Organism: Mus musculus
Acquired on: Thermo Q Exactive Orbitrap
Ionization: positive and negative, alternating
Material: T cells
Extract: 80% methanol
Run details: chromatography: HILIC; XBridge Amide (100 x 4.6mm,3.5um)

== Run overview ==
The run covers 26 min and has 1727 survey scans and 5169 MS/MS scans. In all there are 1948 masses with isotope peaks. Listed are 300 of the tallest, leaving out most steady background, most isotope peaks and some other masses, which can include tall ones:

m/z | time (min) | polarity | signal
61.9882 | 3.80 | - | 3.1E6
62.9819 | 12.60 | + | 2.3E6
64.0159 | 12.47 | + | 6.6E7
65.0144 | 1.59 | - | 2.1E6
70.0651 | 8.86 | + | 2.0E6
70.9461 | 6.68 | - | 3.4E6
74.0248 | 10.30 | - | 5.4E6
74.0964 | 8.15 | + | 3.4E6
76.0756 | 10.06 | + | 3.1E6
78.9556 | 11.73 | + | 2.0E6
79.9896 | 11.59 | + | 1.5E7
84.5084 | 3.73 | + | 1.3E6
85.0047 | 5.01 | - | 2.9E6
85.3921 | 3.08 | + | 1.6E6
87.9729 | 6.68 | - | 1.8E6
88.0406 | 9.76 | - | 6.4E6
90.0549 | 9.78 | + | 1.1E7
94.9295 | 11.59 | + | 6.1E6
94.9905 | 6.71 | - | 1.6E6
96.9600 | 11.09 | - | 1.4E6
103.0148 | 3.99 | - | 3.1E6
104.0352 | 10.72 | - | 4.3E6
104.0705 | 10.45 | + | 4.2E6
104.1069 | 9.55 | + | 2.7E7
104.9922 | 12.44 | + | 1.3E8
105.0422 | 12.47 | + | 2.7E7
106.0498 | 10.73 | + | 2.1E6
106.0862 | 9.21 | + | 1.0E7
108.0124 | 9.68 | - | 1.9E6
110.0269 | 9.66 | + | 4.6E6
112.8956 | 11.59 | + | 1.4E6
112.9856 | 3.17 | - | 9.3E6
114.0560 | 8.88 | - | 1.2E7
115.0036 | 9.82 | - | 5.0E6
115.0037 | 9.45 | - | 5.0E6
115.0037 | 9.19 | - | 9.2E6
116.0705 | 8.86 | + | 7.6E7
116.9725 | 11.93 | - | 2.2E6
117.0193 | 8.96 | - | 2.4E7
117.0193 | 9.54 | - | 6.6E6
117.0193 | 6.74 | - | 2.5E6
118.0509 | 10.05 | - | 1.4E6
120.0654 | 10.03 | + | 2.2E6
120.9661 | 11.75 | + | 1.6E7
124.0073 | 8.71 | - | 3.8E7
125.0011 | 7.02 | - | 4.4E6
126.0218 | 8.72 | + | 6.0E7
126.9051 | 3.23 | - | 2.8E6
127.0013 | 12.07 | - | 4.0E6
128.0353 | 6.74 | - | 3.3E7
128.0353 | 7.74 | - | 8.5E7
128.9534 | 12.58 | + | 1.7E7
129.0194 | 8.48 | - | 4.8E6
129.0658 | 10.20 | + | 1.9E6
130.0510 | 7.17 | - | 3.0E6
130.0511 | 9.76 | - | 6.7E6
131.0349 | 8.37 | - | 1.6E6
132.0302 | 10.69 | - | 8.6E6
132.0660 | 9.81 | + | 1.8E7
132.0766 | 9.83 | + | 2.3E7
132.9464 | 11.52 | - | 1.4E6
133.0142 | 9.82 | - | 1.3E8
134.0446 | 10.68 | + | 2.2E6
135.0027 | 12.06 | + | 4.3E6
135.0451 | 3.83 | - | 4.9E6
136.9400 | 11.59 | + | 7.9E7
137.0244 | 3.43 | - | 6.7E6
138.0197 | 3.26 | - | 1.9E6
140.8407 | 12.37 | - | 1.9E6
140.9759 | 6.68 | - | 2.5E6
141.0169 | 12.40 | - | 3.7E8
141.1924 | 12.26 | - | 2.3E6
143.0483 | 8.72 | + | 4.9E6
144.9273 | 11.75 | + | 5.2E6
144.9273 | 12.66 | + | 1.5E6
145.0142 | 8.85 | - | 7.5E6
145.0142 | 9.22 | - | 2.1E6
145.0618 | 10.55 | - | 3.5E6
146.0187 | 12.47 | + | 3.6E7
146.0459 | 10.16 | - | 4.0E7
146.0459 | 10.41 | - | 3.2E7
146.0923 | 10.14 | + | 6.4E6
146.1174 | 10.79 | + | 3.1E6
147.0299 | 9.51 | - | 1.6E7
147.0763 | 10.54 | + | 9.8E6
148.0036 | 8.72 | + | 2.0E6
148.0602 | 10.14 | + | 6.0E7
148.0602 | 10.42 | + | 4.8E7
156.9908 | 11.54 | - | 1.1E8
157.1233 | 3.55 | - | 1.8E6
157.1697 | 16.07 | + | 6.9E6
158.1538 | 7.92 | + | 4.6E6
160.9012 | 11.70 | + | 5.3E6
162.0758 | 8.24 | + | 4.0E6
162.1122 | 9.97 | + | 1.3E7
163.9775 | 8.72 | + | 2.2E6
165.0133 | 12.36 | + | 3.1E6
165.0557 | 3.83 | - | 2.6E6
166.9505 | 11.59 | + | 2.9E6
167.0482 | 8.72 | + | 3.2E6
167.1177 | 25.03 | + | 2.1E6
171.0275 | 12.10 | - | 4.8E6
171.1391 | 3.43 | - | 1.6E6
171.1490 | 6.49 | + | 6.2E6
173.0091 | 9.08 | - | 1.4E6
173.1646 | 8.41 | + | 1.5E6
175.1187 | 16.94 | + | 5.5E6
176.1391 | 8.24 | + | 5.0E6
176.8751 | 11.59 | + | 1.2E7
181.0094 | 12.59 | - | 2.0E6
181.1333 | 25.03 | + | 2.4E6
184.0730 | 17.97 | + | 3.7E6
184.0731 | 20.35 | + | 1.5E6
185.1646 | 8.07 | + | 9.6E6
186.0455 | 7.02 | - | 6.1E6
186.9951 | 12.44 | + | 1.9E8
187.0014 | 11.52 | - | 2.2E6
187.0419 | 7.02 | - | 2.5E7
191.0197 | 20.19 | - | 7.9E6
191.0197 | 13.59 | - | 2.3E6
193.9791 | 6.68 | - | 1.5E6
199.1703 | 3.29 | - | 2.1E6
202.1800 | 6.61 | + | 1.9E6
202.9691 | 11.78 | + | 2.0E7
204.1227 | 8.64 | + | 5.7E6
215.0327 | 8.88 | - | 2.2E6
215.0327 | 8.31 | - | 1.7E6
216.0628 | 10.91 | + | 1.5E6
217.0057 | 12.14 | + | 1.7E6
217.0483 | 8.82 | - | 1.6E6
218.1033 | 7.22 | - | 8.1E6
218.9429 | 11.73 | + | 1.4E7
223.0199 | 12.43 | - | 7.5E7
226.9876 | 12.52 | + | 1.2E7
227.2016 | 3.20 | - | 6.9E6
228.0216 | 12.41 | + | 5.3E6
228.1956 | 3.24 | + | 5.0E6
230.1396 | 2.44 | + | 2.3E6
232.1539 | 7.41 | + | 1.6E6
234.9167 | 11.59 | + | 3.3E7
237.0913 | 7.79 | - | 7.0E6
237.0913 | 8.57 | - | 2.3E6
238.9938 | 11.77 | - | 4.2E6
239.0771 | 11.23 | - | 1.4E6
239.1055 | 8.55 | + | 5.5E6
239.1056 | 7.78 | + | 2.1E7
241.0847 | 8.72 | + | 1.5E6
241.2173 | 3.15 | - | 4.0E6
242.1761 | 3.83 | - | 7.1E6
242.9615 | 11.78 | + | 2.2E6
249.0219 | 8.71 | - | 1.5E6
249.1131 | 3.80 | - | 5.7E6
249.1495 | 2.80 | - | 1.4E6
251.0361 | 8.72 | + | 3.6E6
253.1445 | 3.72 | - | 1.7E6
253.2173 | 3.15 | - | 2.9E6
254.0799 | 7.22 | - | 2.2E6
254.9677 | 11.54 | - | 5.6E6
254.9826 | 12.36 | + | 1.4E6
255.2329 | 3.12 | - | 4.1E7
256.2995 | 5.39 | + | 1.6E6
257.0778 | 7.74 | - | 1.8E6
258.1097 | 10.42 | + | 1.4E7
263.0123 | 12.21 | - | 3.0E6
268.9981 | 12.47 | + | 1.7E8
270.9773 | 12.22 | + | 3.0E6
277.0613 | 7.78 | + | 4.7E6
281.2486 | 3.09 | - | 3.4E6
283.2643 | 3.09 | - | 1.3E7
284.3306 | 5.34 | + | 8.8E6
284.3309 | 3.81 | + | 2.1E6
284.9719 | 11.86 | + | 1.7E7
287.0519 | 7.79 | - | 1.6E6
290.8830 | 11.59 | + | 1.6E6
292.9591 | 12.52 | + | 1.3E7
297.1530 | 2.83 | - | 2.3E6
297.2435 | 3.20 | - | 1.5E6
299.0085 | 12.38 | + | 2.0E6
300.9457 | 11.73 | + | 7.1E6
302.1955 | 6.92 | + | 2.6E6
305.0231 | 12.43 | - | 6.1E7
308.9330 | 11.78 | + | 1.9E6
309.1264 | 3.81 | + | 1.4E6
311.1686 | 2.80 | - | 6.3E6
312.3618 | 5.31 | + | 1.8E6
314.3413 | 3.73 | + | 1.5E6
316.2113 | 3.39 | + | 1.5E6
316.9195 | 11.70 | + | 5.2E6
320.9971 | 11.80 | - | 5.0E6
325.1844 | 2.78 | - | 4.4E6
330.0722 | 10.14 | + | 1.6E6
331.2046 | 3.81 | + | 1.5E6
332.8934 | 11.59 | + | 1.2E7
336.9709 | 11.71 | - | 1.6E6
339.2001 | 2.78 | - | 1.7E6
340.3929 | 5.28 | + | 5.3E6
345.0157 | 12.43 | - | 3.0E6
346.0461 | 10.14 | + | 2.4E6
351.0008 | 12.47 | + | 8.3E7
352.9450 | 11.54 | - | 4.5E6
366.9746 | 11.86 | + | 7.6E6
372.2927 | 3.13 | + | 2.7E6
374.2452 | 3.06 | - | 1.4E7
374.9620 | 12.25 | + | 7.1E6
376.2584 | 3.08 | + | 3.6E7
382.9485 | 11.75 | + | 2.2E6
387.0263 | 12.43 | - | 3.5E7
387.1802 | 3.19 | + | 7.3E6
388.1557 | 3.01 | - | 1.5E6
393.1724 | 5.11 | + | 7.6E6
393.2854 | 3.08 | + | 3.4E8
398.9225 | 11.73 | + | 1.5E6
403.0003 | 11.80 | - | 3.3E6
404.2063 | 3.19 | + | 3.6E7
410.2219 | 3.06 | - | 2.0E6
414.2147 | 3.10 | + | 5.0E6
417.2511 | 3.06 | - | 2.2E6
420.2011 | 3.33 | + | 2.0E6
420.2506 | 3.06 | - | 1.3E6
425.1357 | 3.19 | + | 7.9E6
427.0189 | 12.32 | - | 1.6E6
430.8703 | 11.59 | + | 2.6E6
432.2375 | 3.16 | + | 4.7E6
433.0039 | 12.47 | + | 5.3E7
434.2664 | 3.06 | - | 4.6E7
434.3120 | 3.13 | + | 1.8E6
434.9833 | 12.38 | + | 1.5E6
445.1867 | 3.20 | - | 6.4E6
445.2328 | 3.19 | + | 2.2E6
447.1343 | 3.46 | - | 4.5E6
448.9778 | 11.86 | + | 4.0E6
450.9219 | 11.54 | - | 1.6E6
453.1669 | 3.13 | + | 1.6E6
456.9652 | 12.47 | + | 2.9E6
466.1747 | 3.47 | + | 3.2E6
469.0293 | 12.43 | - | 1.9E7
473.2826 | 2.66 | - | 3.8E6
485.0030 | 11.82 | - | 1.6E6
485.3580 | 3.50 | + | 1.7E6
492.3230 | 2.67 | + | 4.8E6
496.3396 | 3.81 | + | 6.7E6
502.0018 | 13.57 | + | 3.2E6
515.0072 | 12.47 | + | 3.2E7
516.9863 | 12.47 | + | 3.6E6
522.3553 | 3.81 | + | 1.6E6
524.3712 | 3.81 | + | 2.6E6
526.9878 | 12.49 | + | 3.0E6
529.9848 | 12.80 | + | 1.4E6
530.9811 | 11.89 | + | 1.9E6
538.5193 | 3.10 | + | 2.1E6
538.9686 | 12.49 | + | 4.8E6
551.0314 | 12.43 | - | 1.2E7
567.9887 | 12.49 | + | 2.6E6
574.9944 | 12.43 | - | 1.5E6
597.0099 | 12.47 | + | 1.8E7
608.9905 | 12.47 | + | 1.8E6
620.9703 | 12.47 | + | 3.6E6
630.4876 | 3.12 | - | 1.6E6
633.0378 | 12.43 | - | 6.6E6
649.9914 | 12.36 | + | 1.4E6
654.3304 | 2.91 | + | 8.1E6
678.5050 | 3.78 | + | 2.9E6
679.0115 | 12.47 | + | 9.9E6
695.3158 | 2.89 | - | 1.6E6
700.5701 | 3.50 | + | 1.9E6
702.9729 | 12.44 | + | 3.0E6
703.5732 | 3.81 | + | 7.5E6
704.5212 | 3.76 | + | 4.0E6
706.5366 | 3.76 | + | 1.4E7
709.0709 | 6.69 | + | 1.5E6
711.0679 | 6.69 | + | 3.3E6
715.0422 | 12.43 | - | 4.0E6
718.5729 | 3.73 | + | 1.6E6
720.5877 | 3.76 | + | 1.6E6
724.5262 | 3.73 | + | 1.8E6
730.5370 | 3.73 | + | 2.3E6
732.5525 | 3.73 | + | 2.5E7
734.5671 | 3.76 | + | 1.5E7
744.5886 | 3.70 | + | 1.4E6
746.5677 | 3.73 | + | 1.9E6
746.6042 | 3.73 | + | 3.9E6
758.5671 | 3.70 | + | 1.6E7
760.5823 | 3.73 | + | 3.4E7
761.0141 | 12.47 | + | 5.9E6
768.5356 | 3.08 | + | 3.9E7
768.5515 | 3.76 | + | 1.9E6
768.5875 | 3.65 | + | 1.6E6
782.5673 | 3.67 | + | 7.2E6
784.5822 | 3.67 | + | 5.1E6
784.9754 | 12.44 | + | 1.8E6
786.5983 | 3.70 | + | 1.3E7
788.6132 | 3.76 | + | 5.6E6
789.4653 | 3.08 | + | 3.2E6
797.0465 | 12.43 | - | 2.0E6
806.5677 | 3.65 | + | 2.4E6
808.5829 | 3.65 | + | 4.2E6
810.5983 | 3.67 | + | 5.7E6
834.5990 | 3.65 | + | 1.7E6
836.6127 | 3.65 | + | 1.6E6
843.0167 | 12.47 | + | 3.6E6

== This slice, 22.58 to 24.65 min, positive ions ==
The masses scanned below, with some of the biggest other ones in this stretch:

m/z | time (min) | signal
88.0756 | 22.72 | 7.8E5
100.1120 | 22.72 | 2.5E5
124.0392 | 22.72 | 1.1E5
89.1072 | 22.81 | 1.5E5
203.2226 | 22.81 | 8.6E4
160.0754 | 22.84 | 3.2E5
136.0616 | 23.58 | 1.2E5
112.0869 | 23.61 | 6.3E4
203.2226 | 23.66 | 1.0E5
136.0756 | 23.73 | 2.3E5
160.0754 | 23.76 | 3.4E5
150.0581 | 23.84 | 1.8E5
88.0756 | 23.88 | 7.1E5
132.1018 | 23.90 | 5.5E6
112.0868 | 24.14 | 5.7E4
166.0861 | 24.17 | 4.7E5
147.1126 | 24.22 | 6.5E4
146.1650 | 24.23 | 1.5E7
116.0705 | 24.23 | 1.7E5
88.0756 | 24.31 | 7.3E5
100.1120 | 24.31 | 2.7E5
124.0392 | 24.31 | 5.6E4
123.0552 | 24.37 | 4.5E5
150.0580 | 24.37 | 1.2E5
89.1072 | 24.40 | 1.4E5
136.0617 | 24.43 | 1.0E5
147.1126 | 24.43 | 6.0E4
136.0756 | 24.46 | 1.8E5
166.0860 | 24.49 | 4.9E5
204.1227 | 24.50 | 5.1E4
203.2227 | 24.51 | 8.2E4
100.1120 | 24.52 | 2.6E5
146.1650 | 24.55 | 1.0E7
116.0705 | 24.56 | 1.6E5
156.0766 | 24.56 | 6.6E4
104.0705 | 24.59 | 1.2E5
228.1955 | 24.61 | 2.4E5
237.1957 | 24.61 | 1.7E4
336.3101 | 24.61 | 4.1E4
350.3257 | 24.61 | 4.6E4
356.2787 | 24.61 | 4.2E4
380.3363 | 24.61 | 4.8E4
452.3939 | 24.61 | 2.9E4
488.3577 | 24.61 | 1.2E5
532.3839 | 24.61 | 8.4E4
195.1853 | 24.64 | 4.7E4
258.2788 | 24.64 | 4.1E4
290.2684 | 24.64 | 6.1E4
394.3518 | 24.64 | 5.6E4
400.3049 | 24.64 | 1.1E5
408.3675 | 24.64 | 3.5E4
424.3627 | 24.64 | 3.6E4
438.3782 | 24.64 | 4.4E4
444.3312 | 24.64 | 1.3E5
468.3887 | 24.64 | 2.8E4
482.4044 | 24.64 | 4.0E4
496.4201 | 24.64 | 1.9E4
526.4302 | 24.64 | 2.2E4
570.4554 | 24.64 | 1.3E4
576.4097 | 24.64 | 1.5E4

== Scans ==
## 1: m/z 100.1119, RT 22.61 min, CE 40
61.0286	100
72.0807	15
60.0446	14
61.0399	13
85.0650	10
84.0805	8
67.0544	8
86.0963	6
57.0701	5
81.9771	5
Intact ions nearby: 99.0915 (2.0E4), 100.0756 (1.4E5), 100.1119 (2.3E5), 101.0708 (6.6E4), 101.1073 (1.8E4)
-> Best ion formula, uncertain: C6H14N+. Some main peaks are unassigned, so the spectrum may be mixed.

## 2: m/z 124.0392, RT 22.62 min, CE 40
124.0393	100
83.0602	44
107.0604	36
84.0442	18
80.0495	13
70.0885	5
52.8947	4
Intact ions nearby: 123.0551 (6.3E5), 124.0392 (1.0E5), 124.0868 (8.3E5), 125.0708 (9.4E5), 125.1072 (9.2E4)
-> Best ion formula, uncertain: C6H6NO2+. The spectrum may be mixed.

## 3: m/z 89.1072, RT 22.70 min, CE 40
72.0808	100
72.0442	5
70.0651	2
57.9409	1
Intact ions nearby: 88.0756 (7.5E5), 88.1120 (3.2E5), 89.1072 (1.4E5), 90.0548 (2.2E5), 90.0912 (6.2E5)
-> Tentatively Putrescine, NCCCCN (C4H12N2, [M+H]+). Likely class: Organonitrogen compounds. The spectrum may be mixed.
Peaks:
72.0808 = C4H10N+ (NH3 lost)
Structure candidates for C4H12N2 [M+H]+, most likely first:
Putrescine, NCCCCN: 0.67
not listed: 0.33

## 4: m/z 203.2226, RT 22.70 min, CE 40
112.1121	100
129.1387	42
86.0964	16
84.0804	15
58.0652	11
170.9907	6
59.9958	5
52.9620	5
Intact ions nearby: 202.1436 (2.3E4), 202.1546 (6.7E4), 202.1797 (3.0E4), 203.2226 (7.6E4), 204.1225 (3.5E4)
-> [M+H]+ of C10H26N4, probably Spermine, NCCCNCCCCNCCCN. Some main peaks are unassigned, so the spectrum may be mixed.

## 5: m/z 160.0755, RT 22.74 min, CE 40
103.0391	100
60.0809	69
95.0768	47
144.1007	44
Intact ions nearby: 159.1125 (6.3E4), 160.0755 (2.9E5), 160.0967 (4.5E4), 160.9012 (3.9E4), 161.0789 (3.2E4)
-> Best ion formula, uncertain: C10H10NO+. Some main peaks are unassigned, so the spectrum may be mixed.

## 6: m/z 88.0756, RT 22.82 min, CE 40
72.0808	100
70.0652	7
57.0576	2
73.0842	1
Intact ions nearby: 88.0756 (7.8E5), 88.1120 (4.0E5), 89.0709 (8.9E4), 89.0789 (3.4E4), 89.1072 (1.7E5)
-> Composition C4H10NO+; not identified further. Possibly formed in the source.

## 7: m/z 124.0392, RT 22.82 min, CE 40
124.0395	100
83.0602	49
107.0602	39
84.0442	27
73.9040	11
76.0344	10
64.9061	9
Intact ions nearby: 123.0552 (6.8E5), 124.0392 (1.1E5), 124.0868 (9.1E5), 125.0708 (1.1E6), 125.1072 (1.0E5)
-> Best ion formula, uncertain: C6H6NO2+. The spectrum may be mixed.

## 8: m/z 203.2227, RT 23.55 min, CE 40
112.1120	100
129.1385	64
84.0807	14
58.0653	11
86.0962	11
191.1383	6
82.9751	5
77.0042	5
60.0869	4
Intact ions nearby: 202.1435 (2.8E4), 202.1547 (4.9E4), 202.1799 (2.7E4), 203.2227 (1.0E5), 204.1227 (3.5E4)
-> [M+H]+ of C10H26N4, probably Spermine, NCCCNCCCCNCCCN. Likely class: Organonitrogen compounds.
Peaks:
58.0653 = C3H8N+
84.0807 = C5H10N+
86.0962 = C5H12N+
129.1385 = C7H17N2+ (C3H10N2 lost)
Structure candidates for C10H26N4 [M+H]+, most likely first:
Spermine, NCCCNCCCCNCCCN: 0.74
not listed: 0.26

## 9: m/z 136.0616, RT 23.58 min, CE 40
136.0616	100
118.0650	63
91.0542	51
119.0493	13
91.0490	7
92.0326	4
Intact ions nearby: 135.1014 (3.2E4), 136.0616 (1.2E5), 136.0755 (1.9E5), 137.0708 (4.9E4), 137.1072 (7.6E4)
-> Best ion formula, uncertain: C5H6N5+. Some main peaks are unassigned, so the spectrum may be mixed. The spectrum may be mixed.

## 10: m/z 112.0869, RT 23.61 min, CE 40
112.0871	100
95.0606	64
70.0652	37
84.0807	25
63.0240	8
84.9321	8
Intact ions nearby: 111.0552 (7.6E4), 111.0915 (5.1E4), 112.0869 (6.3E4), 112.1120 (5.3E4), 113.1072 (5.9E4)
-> Likely formula C5H9N3 ([M+H]+, ion C5H10N3+). The spectrum may be mixed.
Peaks:
70.0652 = C4H8N+ (CH2N2 lost)
95.0606 = C5H7N2+ (NH3 lost)
112.0871 = C5H10N3+ (precursor)
Structure candidates for C5H9N3 [M+H]+, most likely first:
Betazole, NCCc1ccn[nH]1: 0.25
4-methyl-4,5-dihydropyrimidin-2-amine, CC1CC=NC(N)=N1: 0.03
not listed: 0.72

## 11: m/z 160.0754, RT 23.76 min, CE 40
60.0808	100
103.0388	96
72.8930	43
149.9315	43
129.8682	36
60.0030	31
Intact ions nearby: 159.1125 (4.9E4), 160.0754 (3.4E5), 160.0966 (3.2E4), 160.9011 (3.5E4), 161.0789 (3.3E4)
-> Best ion formula, uncertain: C10H10NO+. Some main peaks are unassigned, so the spectrum may be mixed.

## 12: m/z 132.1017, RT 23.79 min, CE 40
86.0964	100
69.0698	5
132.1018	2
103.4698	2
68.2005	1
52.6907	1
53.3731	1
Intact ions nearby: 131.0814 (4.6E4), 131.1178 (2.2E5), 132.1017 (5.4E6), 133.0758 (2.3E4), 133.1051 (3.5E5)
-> Tentatively Isoleucine, CCC(C)C(N)C(=O)O or a related isomer (C6H13NO2, [M+H]+). Likely class: Carboxylic acids and derivatives.
Peaks:
69.0698 = C5H9+ (CH5NO2 lost)
86.0964 = C5H12N+ (CH2O2 lost)
132.1018 = C6H14NO2+ (precursor)
Structure candidates for C6H13NO2 [M+H]+, most likely first:
Isoleucine, CCC(C)C(N)C(=O)O: 0.26
Leucine, CC(C)CC(N)C(=O)O: 0.09
Norleucine, CCCCC(N)C(=O)O: 0.03
not listed: 0.62

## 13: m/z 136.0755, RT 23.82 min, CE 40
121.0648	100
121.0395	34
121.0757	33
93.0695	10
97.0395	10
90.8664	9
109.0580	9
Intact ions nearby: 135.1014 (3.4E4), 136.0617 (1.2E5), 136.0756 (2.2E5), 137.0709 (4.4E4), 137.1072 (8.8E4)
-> Best ion formula, uncertain: C8H10NO+.

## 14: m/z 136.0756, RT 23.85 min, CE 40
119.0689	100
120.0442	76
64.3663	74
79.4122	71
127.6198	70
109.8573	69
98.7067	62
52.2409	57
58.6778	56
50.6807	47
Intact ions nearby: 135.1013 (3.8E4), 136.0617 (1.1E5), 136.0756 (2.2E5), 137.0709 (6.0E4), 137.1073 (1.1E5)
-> Best ion formula, uncertain: C8H10NO+. Some main peaks are unassigned, so the spectrum may be mixed.

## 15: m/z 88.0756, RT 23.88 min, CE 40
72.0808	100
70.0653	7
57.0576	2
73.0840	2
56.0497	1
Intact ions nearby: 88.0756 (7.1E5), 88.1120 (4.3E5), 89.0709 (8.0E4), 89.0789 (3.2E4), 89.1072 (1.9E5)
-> Composition C4H10NO+; not identified further. Possibly formed in the source.

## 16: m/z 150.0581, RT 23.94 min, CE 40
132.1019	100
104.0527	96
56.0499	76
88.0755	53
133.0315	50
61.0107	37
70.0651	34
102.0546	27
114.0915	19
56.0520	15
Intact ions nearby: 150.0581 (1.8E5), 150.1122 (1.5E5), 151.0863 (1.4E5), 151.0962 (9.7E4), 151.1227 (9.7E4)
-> Composition C5H12NO2S+; not identified further. The spectrum may be mixed.
Peaks:
56.0499 = C3H6N+ (C2H6O2S lost)
61.0107 = C2H5S+ (C3H7NO2 lost)
70.0651 = C4H8N+ (CH4O2S lost)
88.0755 = C4H10NO+ (CH2OS lost)
102.0546 = C4H8NO2+ (CH4S lost)
104.0527 = C4H10NS+ (CH2O2 lost)
133.0315 = C5H9O2S+ (NH3 lost)

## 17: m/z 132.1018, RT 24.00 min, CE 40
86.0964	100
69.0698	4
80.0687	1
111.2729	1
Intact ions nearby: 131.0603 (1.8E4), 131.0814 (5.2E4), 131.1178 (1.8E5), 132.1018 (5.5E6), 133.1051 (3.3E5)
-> Likely formula C6H13NO2 ([M+H]+, ion C6H14NO2+). Likely class: Carboxylic acids and derivatives.
Peaks:
69.0698 = C5H9+ (CH5NO2 lost)
86.0964 = C5H12N+ (CH2O2 lost)
Structure candidates for C6H13NO2 [M+H]+, most likely first:
Leucine, CC(C)CC(N)C(=O)O: 0.36
Isoleucine, CCC(C)C(N)C(=O)O: 0.09
Norleucine, CCCCC(N)C(=O)O: 0.03
not listed: 0.52

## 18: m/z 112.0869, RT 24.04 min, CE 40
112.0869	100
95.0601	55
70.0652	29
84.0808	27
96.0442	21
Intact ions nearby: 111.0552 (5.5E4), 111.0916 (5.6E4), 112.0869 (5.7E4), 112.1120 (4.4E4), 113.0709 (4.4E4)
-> Likely formula C5H9N3 ([M+H]+, ion C5H10N3+). The spectrum may be mixed.
Peaks:
70.0652 = C4H8N+ (CH2N2 lost)
95.0601 = C5H7N2+ (NH3 lost)
112.0869 = C5H10N3+ (precursor)
Structure candidates for C5H9N3 [M+H]+, most likely first:
2,5-dihydropyrrole-1-carboximidamide, N=C(N)N1CC=CC1: 0.07
Histamine, NCCc1c[nH]cn1: 0.07
not listed: 0.86

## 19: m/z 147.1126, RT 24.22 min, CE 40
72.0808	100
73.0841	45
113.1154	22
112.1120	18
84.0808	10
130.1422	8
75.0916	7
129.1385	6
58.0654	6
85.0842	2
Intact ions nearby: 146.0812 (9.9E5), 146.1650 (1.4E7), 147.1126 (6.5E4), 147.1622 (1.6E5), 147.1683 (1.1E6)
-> Composition C6H15N2O2+; not identified further.
Peaks:
58.0654 = C3H8N+ (C3H7NO2 lost)
72.0808 = C4H10N+ (C2H5NO2 lost)
75.0916 = C3H11N2+ (C3H4O2 lost)
84.0808 = C5H10N+ (CH5NO2 lost)

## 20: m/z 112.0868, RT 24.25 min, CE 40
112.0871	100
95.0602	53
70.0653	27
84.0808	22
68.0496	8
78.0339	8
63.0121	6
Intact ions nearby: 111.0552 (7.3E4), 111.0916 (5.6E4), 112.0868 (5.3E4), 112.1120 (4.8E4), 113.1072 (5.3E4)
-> Likely formula C5H9N3 ([M+H]+, ion C5H10N3+).
Peaks:
68.0496 = C4H6N+ (CH4N2 lost)
70.0653 = C4H8N+ (CH2N2 lost)
95.0602 = C5H7N2+ (NH3 lost)
112.0871 = C5H10N3+ (precursor)
Structure candidates for C5H9N3 [M+H]+, most likely first:
Histamine, NCCc1c[nH]cn1: 0.38
not listed: 0.62

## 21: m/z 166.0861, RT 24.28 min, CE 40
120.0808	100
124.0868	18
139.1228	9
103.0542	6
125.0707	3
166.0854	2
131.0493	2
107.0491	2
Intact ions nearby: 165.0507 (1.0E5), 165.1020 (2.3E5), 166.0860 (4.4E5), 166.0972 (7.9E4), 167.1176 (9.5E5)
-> [M+H]+ of C9H11NO2: Phenylalanine, NC(Cc1ccccc1)C(=O)O. Likely class: Carboxylic acids and derivatives.
Peaks:
103.0542 = C8H7+ (CH5NO2 lost)
120.0808 = C8H10N+ phenylalanine immonium
166.0854 = C9H12NO2+ (precursor)
Structure candidates for C9H11NO2 [M+H]+, most likely first:
Phenylalanine, NC(Cc1ccccc1)C(=O)O: 0.93
not listed: 0.07

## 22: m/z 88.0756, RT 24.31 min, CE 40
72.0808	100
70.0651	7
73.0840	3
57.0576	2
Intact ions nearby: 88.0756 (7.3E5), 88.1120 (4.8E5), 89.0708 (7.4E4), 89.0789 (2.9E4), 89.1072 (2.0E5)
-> Composition C4H10NO+; not identified further. Possibly formed in the source.

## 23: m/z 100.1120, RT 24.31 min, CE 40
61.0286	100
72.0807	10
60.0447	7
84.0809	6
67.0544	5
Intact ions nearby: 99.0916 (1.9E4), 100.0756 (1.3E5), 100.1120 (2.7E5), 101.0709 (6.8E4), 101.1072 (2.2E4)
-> Best ion formula, uncertain: C6H14N+. Some main peaks are unassigned, so the spectrum may be mixed.

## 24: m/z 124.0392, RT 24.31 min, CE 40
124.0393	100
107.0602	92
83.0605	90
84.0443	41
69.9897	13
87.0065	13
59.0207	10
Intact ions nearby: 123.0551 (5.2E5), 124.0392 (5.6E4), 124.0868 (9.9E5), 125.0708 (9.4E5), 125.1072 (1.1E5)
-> Best ion formula, uncertain: C6H6NO2+. The spectrum may be mixed.

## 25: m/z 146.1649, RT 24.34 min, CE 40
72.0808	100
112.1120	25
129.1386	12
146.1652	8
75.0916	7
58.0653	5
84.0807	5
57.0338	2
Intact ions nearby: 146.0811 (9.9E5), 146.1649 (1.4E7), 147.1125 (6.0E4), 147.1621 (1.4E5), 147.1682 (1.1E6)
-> spermidine, C7H19N3, [M+H]+, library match (level 2). SMILES NCCCCNCCCN. (Organic nitrogen compounds / Organonitrogen compounds).
Peaks:
58.0653 = C3H8N+ (C4H12N2 lost)
72.0808 = C4H10N+ (C3H10N2 lost)
75.0916 = C3H11N2+ (C4H9N lost)
129.1386 = C7H17N2+ (NH3 lost)
146.1652 = C7H20N3+ (precursor)

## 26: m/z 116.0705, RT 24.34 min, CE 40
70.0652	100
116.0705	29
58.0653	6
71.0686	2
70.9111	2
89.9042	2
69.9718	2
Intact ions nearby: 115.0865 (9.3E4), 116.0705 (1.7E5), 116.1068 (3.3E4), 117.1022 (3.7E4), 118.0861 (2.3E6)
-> [M+H]+ of C5H9NO2: Proline, O=C(O)C1CCCN1. Likely class: Carboxylic acids and derivatives.
Peaks:
58.0653 = C3H8N+ (C2H2O2 lost)
70.0652 = C4H8N+ pyrrolinium (proline/pyrrolidine immonium)
116.0705 = C5H10NO2+ (precursor)
Structure candidates for C5H9NO2 [M+H]+, most likely first:
Proline, O=C(O)C1CCCN1: 0.91
not listed: 0.09

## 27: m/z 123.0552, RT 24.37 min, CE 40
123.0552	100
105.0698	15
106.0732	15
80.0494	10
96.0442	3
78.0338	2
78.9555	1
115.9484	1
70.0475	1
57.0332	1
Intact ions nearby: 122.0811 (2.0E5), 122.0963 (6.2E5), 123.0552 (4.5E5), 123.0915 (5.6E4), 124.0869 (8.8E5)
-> Best ion formula, uncertain: C6H7N2O+.

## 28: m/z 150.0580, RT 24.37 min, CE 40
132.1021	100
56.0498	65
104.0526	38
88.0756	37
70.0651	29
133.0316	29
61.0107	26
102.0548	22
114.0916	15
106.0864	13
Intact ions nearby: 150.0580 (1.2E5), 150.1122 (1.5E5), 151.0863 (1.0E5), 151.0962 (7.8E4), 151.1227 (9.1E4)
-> Composition C5H12NO2S+; not identified further. The spectrum may be mixed.
Peaks:
56.0498 = C3H6N+ (C2H6O2S lost)
61.0107 = C2H5S+ (C3H7NO2 lost)
70.0651 = C4H8N+ (CH4O2S lost)
88.0756 = C4H10NO+ (CH2OS lost)
102.0548 = C4H8NO2+ (CH4S lost)
104.0526 = C4H10NS+ (CH2O2 lost)
106.0864 = C4H12NO2+ (CS lost)
133.0316 = C5H9O2S+ (NH3 lost)

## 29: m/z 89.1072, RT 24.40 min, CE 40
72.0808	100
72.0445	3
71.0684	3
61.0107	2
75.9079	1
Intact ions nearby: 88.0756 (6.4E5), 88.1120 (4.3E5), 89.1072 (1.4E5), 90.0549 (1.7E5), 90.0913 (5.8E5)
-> Tentatively Putrescine, NCCCCN (C4H12N2, [M+H]+). Likely class: Organonitrogen compounds. The spectrum may be mixed.
Peaks:
72.0808 = C4H10N+ (NH3 lost)
Structure candidates for C4H12N2 [M+H]+, most likely first:
Putrescine, NCCCCN: 0.67
not listed: 0.33

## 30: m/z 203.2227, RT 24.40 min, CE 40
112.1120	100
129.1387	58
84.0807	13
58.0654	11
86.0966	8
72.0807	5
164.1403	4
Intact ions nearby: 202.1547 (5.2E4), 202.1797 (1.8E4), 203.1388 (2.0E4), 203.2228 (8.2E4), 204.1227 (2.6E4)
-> Neutral formula C10H26N4 ([M+H]+); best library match Spermine, SMILES NCCCNCCCCNCCCN. (Organonitrogen compounds).
Peaks:
58.0654 = C3H8N+
72.0807 = C4H10N+
84.0807 = C5H10N+
129.1387 = C7H17N2+ (C3H10N2 lost)

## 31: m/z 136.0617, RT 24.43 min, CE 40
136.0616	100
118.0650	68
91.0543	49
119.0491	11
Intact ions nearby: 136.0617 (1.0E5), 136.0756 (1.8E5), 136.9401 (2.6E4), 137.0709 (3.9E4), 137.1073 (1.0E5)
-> Best ion formula, uncertain: C5H6N5+. The spectrum may be mixed.

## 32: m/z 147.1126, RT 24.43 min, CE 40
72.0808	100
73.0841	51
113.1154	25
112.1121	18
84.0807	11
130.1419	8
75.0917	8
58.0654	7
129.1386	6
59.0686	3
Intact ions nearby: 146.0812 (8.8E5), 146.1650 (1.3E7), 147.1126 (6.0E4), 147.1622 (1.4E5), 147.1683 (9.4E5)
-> Composition C6H15N2O2+; not identified further.
Peaks:
58.0654 = C3H8N+ (C3H7NO2 lost)
72.0808 = C4H10N+ (C2H5NO2 lost)
75.0917 = C3H11N2+ (C3H4O2 lost)
84.0807 = C5H10N+ (CH5NO2 lost)

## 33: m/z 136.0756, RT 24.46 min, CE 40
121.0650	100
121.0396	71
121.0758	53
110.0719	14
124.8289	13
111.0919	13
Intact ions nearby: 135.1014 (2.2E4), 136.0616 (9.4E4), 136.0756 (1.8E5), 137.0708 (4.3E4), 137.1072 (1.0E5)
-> Best ion formula, uncertain: C8H10NO+. Some main peaks are unassigned, so the spectrum may be mixed.

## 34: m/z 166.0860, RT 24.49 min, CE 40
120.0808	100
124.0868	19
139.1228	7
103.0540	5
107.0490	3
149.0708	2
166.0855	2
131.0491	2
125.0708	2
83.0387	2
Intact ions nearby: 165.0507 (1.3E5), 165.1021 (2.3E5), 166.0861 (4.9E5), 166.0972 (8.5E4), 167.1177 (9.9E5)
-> [M+H]+, C9H11NO2, NC(Cc1ccccc1)C(=O)O, Phenylalanine [level 2]. Belongs to Carboxylic acids and derivatives.
Peaks:
103.0540 = C8H7+ (CH5NO2 lost)
107.0490 = C7H7O+ (C2H5NO lost)
120.0808 = C8H10N+ (CH2O2 lost)
131.0491 = C9H7O+ (H2O + NH3 lost)
166.0855 = C9H12NO2+ (precursor)

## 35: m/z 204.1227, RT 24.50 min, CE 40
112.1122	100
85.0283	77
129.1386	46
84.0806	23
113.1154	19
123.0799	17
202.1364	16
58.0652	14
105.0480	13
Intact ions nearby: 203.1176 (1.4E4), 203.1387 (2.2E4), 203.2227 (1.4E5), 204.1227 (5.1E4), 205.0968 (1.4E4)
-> Composition C9H18NO4+; not identified further.
Peaks:
58.0652 = C3H8N+
84.0806 = C5H10N+
85.0283 = C4H5O2+
112.1122 = C7H14N+ (C2H4O4 lost)
123.0799 = C8H11O+

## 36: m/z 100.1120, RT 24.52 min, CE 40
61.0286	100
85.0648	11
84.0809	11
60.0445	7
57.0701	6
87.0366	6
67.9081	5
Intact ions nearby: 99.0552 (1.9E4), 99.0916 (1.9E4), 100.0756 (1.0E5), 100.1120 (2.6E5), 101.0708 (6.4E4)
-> Best ion formula, uncertain: C6H14N+. Some main peaks are unassigned, so the spectrum may be mixed.

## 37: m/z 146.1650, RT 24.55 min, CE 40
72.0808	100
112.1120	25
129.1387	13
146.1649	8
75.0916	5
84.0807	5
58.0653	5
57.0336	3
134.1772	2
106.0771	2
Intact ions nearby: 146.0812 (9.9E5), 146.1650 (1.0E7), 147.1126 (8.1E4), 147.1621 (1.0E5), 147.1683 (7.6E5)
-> [M+H]+, C7H19N3, NCCCCNCCCN, spermidine [level 2]. Class: Organic nitrogen compounds / Organonitrogen compounds.
Peaks:
58.0653 = C3H8N+ (C4H12N2 lost)
72.0808 = C4H10N+ (C3H10N2 lost)
75.0916 = C3H11N2+ (C4H9N lost)
129.1387 = C7H17N2+ (NH3 lost)
146.1649 = C7H20N3+ (precursor)

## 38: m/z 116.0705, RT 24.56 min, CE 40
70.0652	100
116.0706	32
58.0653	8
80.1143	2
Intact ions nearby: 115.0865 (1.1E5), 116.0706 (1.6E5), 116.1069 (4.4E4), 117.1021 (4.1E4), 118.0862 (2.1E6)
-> Composition C5H10NO2+; not identified further. Likely class: Carboxylic acids and derivatives.
Peaks:
58.0653 = C3H8N+ (C2H2O2 lost)
70.0652 = C4H8N+ (CH2O2 lost)
116.0706 = C5H10NO2+ (precursor)
Structure candidates for C5H9NO2 [M+H]+, most likely first:
Proline, O=C(O)C1CCCN1: 0.36
Allylglycine, C=CCC(N)C(=O)O: 0.03
not listed: 0.61

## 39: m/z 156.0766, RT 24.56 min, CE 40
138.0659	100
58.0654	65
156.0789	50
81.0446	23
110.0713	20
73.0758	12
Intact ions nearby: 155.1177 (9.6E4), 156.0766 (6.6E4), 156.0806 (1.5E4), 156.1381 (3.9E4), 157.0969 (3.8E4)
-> Likely formula C6H9N3O2 ([M+H]+, ion C6H10N3O2+).
Peaks:
58.0654 = C3H8N+ (C3H2N2O2 lost)
73.0758 = C3H9N2+ (C3HNO2 lost)
81.0446 = C4H5N2+ (C2H5NO2 lost)
110.0713 = C5H8N3+ (CH2O2 lost)
138.0659 = C6H8N3O+ (H2O lost)

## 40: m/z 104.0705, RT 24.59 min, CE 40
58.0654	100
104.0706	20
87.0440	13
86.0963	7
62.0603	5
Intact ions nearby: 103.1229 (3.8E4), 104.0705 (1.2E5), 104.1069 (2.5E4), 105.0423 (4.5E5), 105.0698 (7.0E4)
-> Likely formula C4H9NO2 ([M+H]+, ion C4H10NO2+). Likely class: Carboxylic acids and derivatives.
Peaks:
58.0654 = C3H8N+ (CH2O2 lost)
62.0603 = C2H8NO+ (C2H2O lost)
87.0440 = C4H7O2+ (NH3 lost)
104.0706 = C4H10NO2+ (precursor)

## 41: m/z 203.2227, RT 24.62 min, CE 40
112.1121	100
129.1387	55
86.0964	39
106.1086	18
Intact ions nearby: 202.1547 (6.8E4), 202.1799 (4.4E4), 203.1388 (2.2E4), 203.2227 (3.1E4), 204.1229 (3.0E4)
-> Likely formula C10H26N4 ([M+H]+, ion C10H27N4+). The spectrum may be mixed.

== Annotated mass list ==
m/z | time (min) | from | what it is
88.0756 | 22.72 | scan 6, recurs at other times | probably C4H10NO+ (perhaps background, or a peak's tail)
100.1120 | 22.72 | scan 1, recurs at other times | tentatively C6H14N+ (the spectrum may be mixed) (perhaps background, or a peak's tail)
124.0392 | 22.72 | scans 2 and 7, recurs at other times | tentatively C6H6NO2+ (the spectrum may be mixed) (perhaps background, or a peak's tail)
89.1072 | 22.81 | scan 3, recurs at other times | tentatively Putrescine, C4H12N2 [M+H]+ (the spectrum may be mixed) (perhaps background, or a peak's tail)
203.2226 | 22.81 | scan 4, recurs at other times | likely Spermine, C10H26N4 [M+H]+ (the spectrum may be mixed) (perhaps background, or a peak's tail)
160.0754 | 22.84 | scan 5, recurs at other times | tentatively C10H10NO+ (the spectrum may be mixed) (perhaps background, or a peak's tail)
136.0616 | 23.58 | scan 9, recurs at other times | tentatively C5H6N5+ (the spectrum may be mixed) (perhaps background, or a peak's tail)
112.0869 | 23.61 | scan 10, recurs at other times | probably C5H9N3 [M+H]+ (the spectrum may be mixed) (perhaps background, or a peak's tail)
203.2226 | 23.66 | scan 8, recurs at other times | likely Spermine, C10H26N4 [M+H]+ (perhaps background, or a peak's tail)
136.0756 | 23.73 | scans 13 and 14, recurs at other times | tentatively C8H10NO+ (perhaps background, or a peak's tail)
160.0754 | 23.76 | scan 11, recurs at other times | tentatively C10H10NO+ (the spectrum may be mixed) (perhaps background, or a peak's tail)
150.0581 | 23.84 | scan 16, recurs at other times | C5H12NO2S+ (the spectrum may be mixed) (perhaps background, or a peak's tail)
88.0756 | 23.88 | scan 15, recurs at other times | probably C4H10NO+ (perhaps background, or a peak's tail)
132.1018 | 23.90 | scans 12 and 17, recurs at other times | tentatively Isoleucine or an isomer, C6H13NO2 [M+H]+ (perhaps background, or a peak's tail)
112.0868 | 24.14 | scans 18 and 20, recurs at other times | probably C5H9N3 [M+H]+ (the spectrum may be mixed) (perhaps background, or a peak's tail)
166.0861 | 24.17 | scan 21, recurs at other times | Phenylalanine, C9H11NO2 [M+H]+ (perhaps background, or a peak's tail)
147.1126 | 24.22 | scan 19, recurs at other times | C6H15N2O2+ (perhaps background, or a peak's tail)
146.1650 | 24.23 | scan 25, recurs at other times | putatively spermidine, C7H19N3 [M+H]+ (perhaps background, or a peak's tail)
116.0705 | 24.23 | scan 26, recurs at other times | Proline, C5H9NO2 [M+H]+ (perhaps background, or a peak's tail)
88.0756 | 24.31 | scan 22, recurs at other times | probably C4H10NO+ (perhaps background, or a peak's tail)
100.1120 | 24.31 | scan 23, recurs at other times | tentatively C6H14N+ (the spectrum may be mixed) (perhaps background, or a peak's tail)
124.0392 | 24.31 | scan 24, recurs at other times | tentatively C6H6NO2+ (the spectrum may be mixed) (perhaps background, or a peak's tail)
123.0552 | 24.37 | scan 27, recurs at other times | tentatively C6H7N2O+ (perhaps background, or a peak's tail)
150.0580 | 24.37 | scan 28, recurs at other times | C5H12NO2S+ (the spectrum may be mixed) (perhaps background, or a peak's tail)
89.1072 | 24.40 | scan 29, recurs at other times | tentatively Putrescine, C4H12N2 [M+H]+ (the spectrum may be mixed) (perhaps background, or a peak's tail)
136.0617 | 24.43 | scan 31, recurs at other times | tentatively C5H6N5+ (the spectrum may be mixed) (perhaps background, or a peak's tail)
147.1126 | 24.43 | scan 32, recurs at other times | C6H15N2O2+ (perhaps background, or a peak's tail)
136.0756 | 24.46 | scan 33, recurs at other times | tentatively C8H10NO+ (the spectrum may be mixed) (perhaps background, or a peak's tail)
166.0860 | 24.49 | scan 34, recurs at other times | putatively Phenylalanine, C9H11NO2 [M+H]+ (perhaps background, or a peak's tail)
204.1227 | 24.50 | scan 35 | C9H18NO4+
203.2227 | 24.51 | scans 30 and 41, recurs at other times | putatively Spermine, C10H26N4 [M+H]+ (perhaps background, or a peak's tail)
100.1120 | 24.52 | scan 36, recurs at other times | tentatively C6H14N+ (the spectrum may be mixed) (perhaps background, or a peak's tail)
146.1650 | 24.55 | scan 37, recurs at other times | putatively spermidine, C7H19N3 [M+H]+ (perhaps background, or a peak's tail)
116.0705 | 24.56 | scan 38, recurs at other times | C5H10NO2+ (perhaps background, or a peak's tail)
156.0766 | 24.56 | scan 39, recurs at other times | probably C6H9N3O2 [M+H]+ (perhaps background, or a peak's tail)
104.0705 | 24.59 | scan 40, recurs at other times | probably C4H9NO2 [M+H]+ (perhaps background, or a peak's tail)
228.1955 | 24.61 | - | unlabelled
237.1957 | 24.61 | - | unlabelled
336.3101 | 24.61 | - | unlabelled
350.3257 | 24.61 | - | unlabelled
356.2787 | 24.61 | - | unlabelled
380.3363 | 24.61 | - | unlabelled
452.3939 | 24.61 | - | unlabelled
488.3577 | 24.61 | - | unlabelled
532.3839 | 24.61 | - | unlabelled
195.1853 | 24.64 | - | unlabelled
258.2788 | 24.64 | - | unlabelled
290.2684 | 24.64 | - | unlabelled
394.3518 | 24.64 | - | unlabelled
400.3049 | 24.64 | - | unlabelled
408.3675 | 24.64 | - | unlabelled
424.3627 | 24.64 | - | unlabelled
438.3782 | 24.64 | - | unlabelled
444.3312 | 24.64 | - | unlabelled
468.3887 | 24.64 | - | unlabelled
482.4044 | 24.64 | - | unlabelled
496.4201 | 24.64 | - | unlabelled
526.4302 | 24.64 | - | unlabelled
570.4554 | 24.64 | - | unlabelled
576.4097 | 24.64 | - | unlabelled